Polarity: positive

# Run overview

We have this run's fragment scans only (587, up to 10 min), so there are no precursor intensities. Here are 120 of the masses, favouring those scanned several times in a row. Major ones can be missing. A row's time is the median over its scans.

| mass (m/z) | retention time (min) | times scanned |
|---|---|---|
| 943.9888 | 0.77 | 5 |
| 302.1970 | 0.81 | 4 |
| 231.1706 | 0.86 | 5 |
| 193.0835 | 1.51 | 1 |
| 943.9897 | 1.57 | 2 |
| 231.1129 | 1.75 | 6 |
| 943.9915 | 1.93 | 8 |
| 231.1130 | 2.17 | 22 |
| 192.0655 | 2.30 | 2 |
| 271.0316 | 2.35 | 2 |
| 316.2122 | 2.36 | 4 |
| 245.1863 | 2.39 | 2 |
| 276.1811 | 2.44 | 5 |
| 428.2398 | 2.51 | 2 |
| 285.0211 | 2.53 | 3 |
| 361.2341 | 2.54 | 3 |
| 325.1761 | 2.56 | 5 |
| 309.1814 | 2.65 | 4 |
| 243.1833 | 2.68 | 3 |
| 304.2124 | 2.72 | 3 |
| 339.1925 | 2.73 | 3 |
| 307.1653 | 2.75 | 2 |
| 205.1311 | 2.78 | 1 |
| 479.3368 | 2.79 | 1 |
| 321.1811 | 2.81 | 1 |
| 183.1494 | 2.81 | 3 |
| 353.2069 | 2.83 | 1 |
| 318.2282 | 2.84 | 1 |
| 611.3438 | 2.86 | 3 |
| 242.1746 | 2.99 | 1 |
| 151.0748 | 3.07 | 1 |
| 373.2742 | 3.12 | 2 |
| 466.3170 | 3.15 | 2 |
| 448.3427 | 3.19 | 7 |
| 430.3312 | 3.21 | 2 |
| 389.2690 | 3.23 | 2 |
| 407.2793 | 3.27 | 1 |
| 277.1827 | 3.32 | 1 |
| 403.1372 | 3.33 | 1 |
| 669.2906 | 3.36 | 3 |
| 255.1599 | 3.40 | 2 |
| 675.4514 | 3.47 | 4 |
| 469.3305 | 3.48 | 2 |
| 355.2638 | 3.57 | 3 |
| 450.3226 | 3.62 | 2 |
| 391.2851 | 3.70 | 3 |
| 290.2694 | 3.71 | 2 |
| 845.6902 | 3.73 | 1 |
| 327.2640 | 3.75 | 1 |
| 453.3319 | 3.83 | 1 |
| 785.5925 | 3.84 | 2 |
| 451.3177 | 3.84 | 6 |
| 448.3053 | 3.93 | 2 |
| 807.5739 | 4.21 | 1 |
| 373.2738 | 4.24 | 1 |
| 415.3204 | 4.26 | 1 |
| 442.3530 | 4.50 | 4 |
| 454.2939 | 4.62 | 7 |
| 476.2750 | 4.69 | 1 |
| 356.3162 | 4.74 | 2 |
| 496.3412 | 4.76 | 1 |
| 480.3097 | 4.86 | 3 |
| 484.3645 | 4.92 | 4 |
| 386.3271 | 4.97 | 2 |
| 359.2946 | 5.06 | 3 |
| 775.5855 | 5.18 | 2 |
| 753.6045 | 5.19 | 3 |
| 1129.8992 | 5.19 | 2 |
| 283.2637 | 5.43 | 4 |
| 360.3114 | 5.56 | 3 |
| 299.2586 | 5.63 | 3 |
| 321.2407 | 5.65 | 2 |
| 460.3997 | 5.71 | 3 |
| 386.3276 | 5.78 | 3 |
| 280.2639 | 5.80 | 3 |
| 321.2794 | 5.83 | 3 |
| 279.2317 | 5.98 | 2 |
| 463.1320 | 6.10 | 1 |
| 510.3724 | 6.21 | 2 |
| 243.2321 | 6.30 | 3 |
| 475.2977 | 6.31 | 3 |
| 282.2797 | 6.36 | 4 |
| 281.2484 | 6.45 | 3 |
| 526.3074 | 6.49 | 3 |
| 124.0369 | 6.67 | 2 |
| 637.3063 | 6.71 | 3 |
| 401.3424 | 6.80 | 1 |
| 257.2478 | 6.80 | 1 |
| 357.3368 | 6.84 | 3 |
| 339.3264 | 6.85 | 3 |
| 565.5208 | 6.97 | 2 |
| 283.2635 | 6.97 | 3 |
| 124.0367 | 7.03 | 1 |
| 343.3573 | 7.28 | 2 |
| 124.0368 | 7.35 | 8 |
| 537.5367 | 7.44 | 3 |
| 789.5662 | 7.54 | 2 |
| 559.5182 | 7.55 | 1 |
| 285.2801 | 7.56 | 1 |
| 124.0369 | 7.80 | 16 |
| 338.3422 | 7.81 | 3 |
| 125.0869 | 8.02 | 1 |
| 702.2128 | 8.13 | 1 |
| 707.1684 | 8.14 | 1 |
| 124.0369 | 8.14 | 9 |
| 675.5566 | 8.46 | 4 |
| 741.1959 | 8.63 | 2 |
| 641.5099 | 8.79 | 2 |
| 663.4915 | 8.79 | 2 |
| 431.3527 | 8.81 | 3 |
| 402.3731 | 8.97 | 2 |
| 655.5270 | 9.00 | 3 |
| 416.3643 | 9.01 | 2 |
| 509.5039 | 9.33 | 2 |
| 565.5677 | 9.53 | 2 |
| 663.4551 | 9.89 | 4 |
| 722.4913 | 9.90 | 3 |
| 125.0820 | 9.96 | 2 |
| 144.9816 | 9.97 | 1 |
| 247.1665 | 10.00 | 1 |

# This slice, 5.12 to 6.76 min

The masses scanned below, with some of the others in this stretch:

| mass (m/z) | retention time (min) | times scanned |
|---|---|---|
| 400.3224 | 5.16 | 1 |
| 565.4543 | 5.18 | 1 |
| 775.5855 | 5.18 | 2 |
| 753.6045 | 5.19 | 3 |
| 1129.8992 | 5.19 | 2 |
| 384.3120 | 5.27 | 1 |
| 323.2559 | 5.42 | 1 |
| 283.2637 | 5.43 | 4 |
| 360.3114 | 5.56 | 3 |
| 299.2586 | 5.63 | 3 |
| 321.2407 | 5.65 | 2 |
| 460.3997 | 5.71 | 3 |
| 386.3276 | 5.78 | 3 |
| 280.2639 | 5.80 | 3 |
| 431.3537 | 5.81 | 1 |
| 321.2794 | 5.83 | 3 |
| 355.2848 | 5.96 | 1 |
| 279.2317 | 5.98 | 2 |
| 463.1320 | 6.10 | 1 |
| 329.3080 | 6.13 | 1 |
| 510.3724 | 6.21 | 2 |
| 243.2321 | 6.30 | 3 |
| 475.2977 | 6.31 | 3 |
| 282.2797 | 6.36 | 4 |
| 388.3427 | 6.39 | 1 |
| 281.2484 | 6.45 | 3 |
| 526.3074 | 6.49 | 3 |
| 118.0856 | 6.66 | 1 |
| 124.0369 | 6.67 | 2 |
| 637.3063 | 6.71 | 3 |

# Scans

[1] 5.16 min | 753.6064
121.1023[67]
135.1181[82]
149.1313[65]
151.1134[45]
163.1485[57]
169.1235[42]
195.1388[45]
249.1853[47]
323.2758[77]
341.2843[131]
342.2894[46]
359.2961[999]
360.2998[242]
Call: Ion formula C48H81O6+; adduct and structure open. Estimated probability 1.00. Class: Steroids and steroid derivatives.
Peaks:
- 121.1023: C9H13+
- 163.1485: C12H19+
- 195.1388: C12H19O2+
- 249.1853: C16H25O2+
- 341.2843: C24H37O+
- 359.2961: C24H39O2+

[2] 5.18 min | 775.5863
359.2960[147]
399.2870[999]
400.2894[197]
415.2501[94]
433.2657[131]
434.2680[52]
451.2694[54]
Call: Ion formula C48H80NaO6+; adduct and structure open. Estimated probability 1.00.
Peaks:
- 359.2960: C24H39O2+
- 415.2501: C25H35O5+

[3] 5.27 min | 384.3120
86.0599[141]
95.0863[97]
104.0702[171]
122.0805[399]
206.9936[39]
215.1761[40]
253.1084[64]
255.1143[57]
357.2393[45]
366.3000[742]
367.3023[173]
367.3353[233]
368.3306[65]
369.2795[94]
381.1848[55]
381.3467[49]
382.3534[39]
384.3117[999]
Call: Ion formula probably C22H42NO4+. Estimated probability 0.85.
Peaks:
- 86.0599: C4H8NO+
- 95.0863: C7H11+
- 104.0702: C4H10NO2+
- 122.0805: C4H12NO3+
- 366.3000: C22H40NO3+
- 384.3117: C22H42NO4+ (precursor)

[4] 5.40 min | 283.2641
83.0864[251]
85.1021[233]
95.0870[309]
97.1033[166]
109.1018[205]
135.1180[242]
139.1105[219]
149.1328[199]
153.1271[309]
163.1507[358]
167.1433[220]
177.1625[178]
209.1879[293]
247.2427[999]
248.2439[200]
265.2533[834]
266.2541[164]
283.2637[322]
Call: Ion formula C18H35O2+; adduct and structure open. Estimated probability 1.00.
Peaks:
- 83.0864: C6H11+
- 85.1021: C6H13+
- 109.1018: C8H13+
- 149.1328: C11H17+
- 153.1271: C10H17O+
- 167.1433: C11H19O+
- 247.2427: C18H31+
- 265.2533: C18H33O+
- 283.2637: C18H35O2+ (precursor)

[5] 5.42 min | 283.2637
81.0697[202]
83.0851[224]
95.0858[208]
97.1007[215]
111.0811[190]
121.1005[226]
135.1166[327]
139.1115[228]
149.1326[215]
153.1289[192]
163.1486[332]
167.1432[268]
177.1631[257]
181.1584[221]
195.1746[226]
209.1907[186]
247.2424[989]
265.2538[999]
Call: Ion formula C18H35O2+; adduct and structure open. Estimated probability 1.00.
Peaks:
- 81.0697: C6H9+
- 83.0851: C6H11+
- 95.0858: C7H11+
- 97.1007: C7H13+
- 111.0811: C7H11O+
- 121.1005: C9H13+
- 135.1166: C10H15+
- 139.1115: C9H15O+
- 149.1326: C11H17+
- 167.1432: C11H19O+
- 181.1584: C12H21O+
- 195.1746: C13H23O+
- 209.1907: C14H25O+
- 247.2424: C18H31+
- 265.2538: C18H33O+

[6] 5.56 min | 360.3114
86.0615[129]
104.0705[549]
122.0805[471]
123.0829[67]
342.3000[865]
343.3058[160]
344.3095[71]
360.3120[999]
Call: C20H42NO4+; most likely C20H41NO4 as [M+H]+. No structure assigned. Estimated probability 0.97.
Peaks:
- 104.0705: C4H10NO2+
- 122.0805: C4H12NO3+
- 342.3000: C20H40NO3+
- 360.3120: C20H42NO4+ (precursor)
Structure candidates for C20H41NO4 [M+H]+, most likely first:
- [2-amino-3-hydroxy-2-(hydroxymethyl)propyl] hexadecanoate, CCCCCCCCCCCCCCCC(=O)OCC(N)(CO)CO: 0.43
- [bis(2-hydroxyethyl)amino] hexadecanoate, CCCCCCCCCCCCCCCC(=O)ON(CCO)CCO: 0.27
- something else: 0.30

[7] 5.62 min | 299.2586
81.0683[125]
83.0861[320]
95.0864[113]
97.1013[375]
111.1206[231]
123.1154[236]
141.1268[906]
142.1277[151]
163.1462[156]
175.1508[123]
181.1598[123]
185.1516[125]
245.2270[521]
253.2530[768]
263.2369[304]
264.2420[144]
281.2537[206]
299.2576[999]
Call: Ion formula C18H35O3+; adduct and structure open. Estimated probability 0.99.
Peaks:
- 83.0861: C6H11+
- 95.0864: C7H11+
- 97.1013: C7H13+
- 141.1268: C9H17O+
- 181.1598: C12H21O+
- 245.2270: C18H29+
- 253.2530: C17H33O+
- 263.2369: C18H31O+
- 299.2576: C18H35O3+ (precursor)

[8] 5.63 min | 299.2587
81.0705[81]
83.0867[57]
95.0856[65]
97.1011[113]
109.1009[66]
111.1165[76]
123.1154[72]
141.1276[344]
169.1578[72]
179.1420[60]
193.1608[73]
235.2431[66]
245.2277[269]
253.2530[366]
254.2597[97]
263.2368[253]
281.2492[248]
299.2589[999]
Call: Ion formula C18H35O3+; adduct and structure open. Estimated probability 1.00.
Peaks:
- 81.0705: C6H9+
- 95.0856: C7H11+
- 97.1011: C7H13+
- 109.1009: C8H13+
- 111.1165: C8H15+
- 141.1276: C9H17O+
- 169.1578: C11H21O+
- 235.2431: C17H31+
- 245.2277: C18H29+
- 253.2530: C17H33O+
- 263.2368: C18H31O+
- 281.2492: C18H33O2+
- 299.2589: C18H35O3+ (precursor)

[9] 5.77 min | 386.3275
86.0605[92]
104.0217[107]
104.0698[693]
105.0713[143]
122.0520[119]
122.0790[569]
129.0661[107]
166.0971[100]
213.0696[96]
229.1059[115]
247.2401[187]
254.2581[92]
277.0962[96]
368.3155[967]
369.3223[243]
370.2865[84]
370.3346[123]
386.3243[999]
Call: Ion formula C22H44NO4+; adduct and structure open. Estimated probability 0.91.
Peaks:
- 86.0605: C4H8NO+
- 104.0698: C4H10NO2+
- 368.3155: C22H42NO3+
- 386.3243: C22H44NO4+ (precursor)

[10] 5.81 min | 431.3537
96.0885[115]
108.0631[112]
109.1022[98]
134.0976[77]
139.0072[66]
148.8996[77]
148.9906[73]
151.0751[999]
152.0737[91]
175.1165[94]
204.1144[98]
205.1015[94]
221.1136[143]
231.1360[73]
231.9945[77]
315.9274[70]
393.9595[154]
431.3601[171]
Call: C28H47O3+; most likely C28H46O3 as [M+H]+. No structure assigned. Estimated probability 0.79. Class: Prenol lipids. This scan alone may not settle the call.
Peaks:
- 109.1022: C8H13+
- 151.0751: C9H11O2+
Structure candidates for C28H46O3 [M+H]+, most likely first:
- Cc1c(O)cc2c(c1C)OC(C)(C(=O)CCC(C)CCCC(C)CCCC(C)C)CC2 (in silico): 0.07
- Cc1c(O)cc2c(c1C)OC(C)(CCCC(C)CCCC(C)CCCC(C)C)CC2=O: 0.04
- something else: 0.89

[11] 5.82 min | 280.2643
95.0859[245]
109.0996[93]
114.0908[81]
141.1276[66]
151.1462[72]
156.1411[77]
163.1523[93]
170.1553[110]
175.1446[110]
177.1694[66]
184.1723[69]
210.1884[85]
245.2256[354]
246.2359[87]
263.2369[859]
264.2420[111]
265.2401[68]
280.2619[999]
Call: Ion formula C18H34NO+; adduct and structure open. Estimated probability 0.98. Class: Fatty Acyls.
Peaks:
- 95.0859: C7H11+
- 114.0908: C6H12NO+
- 141.1276: C9H17O+
- 245.2256: C18H29+
- 246.2359: C18H30+•
- 263.2369: C18H31O+
- 280.2619: C18H34NO+ (precursor)

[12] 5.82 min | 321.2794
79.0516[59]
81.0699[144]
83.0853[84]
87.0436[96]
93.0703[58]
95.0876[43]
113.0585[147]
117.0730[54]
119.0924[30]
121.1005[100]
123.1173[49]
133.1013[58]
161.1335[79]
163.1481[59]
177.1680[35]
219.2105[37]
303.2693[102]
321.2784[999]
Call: Ion formula C21H37O2+; adduct and structure open. Estimated probability 0.98.
Peaks:
- 81.0699: C6H9+
- 83.0853: C6H11+
- 87.0436: C4H7O2+
- 93.0703: C7H9+
- 121.1005: C9H13+
- 123.1173: C9H15+
- 133.1013: C10H13+
- 161.1335: C12H17+
- 163.1481: C12H19+
- 219.2105: C16H27+
- 303.2693: C21H35O+
- 321.2784: C21H37O2+ (precursor)
Structure candidates for C21H36O2 [M+H]+, most likely first:
- pregnanediol, CC(O)C1CCC2C3CCC4CC(O)CCC4(C)C3CCC12C: 0.17
- something else: 0.83

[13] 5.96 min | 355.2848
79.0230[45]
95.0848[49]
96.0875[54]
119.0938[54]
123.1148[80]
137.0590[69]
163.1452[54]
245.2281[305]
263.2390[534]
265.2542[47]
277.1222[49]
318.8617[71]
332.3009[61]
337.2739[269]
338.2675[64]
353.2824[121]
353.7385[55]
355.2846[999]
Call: Ion formula C21H39O4+; adduct and structure open.

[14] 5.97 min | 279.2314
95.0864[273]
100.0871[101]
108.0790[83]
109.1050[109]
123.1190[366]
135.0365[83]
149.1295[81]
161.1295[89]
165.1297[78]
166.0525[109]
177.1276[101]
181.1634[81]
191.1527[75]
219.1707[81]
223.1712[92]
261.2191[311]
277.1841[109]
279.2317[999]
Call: Ion formula C18H31O2+; adduct and structure open.

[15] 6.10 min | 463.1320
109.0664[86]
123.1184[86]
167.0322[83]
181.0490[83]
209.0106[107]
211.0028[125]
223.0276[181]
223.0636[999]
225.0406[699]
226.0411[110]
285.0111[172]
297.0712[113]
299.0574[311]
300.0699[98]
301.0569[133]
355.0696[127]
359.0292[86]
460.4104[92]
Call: Likely siloxane background ion. Estimated probability 0.76.

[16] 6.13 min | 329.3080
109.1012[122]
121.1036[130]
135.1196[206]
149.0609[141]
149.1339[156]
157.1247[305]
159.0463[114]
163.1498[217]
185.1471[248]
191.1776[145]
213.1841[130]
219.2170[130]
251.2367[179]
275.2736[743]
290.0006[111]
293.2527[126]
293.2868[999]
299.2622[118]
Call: Neutral losses: 2 H2O to 293.2868. Low-mass fragments fit 109.1012 C8H13+. No formula scored well. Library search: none.

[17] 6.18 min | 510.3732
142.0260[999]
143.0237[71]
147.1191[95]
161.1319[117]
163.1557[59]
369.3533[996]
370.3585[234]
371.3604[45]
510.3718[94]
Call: [M+H]+ of C29H52NO4P; probably CC(C)CCCC(C)C1CCC2C3CC=C4CC(OP(=O)(O)OCCN)CCC4(C)C3CCC12C or a near isomer. Estimated probability 0.74. Class: Steroids and steroid derivatives.
Peaks:
- 142.0260: C2H9NO4P+
- 161.1319: C12H17+
- 369.3533: C27H45+
- 510.3718: C29H53NO4P+ (precursor)
Structure candidates for C29H52NO4P [M+H]+, most likely first:
- CC(C)CCCC(C)C1CCC2C3CC=C4CC(OP(=O)(O)OCCN)CCC4(C)C3CCC12C: 0.34
- something else: 0.66

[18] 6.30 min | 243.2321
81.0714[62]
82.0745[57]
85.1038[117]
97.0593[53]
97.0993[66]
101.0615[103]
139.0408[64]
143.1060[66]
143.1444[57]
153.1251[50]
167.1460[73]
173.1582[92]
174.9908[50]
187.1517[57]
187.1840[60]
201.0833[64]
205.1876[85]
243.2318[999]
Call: Ion formula probably C15H31O2+.

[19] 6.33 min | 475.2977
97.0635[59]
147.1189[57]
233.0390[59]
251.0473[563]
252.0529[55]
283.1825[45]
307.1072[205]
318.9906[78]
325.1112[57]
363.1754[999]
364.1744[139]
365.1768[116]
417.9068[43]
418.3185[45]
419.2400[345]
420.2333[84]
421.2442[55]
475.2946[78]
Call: Ion formula C28H44O4P+; adduct and structure open. This scan alone may not settle the call.

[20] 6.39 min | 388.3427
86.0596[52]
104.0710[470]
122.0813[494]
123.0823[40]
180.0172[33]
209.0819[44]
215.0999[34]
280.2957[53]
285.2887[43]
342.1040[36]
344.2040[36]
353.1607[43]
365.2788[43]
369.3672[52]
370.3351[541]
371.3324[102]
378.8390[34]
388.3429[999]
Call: C22H46NO4+; most likely C22H45NO4 as [M+H]+. No structure assigned. This scan alone may not settle the call. Estimated probability 0.89.
Peaks:
- 86.0596: C4H8NO+
- 104.0710: C4H10NO2+
- 122.0813: C4H12NO3+
- 388.3429: C22H46NO4+ (precursor)

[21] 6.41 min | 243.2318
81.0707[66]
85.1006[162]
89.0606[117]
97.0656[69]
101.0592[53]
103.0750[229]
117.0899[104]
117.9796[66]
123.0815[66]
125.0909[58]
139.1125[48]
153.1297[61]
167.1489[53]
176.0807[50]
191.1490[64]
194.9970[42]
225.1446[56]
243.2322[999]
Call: C15H31O2+; most likely C15H30O2 as [M+H]+. No structure assigned. Estimated probability 0.92. Class: Fatty Acyls.
Peaks:
- 81.0707: C6H9+
- 85.1006: C6H13+
- 97.0656: C6H9O+
- 101.0592: C5H9O2+
- 103.0750: C5H11O2+
- 117.0899: C6H13O2+
- 243.2322: C15H31O2+ (precursor)
Structure candidates for C15H30O2 [M+H]+, most likely first:
- Methyl tetradecanoate, CCCCCCCCCCCCCC(=O)OC: 0.32
- Ethyl tridecanoate, CCCCCCCCCCCCC(=O)OCC: 0.23
- something else: 0.45

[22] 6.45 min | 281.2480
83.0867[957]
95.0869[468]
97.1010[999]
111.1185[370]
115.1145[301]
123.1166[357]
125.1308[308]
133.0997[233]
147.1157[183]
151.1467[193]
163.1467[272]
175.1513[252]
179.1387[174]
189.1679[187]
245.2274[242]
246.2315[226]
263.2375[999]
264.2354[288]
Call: Ion formula C18H33O2+; adduct and structure open. This scan alone may not settle the call.

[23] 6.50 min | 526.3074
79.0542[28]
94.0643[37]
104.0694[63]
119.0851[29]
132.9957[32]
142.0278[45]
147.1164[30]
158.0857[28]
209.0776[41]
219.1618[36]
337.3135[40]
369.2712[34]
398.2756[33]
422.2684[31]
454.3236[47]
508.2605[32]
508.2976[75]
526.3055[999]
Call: Neutral losses: H2O to 508.2976. Low-mass fragments fit 147.1164 C11H15+, 119.0851 C9H11+, 79.0542 C6H7+. No formula scored well. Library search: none.

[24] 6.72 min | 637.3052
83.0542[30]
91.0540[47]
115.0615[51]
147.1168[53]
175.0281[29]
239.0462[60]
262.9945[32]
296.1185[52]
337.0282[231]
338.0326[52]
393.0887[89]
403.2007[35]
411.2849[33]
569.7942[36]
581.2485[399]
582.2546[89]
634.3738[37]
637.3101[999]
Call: Low-mass fragments fit 147.1168 C11H15+, 91.0540 C7H7+. No formula scored well. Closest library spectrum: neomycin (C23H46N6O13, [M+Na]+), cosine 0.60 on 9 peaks; too weak to name it.

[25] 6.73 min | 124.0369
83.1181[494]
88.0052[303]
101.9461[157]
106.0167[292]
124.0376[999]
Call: Ion formula probably C4H7NNaO2+. This scan alone may not settle the call.

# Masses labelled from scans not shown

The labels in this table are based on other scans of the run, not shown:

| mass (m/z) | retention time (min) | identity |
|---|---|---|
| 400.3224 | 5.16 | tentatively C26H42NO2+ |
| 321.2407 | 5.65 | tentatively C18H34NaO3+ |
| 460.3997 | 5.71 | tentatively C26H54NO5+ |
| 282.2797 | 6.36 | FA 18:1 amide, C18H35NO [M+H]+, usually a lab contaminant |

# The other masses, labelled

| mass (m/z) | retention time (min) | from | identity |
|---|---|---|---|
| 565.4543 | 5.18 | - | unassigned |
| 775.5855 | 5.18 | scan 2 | C48H80NaO6+ |
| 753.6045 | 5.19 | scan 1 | C48H81O6+ |
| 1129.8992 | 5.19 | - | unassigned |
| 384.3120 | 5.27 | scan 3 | tentatively C22H42NO4+ |
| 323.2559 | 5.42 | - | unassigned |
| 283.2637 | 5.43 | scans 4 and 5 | C18H35O2+ |
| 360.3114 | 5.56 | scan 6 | probably C20H41NO4 [M+H]+ |
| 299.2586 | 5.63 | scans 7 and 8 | C18H35O3+ |
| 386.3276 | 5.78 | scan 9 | C22H44NO4+ |
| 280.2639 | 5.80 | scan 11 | C18H34NO+ |
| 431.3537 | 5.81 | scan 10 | probably C28H46O3 [M+H]+ |
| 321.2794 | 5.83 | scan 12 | C21H37O2+ |
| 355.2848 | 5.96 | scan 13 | probably C21H39O4+ |
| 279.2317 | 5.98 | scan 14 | probably C18H31O2+ |
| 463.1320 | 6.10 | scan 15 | probably a siloxane background ion |
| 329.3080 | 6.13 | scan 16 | unassigned |
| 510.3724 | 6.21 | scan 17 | likely CC(C)CCCC(C)C1CCC2C3CC=C4CC(OP(=O)(O)OCCN)CCC4(C)C3CCC12C or an isomer, C29H52NO4P [M+H]+ |
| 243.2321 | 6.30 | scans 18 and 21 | probably C15H30O2 [M+H]+ |
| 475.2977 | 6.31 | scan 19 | probably C28H44O4P+ |
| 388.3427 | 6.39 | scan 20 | probably C22H45NO4 [M+H]+ |
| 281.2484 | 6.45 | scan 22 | probably C18H33O2+ |
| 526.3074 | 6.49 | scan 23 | unassigned |
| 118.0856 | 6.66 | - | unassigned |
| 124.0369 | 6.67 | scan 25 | tentatively C4H7NNaO2+ |
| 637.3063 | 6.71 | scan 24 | unassigned |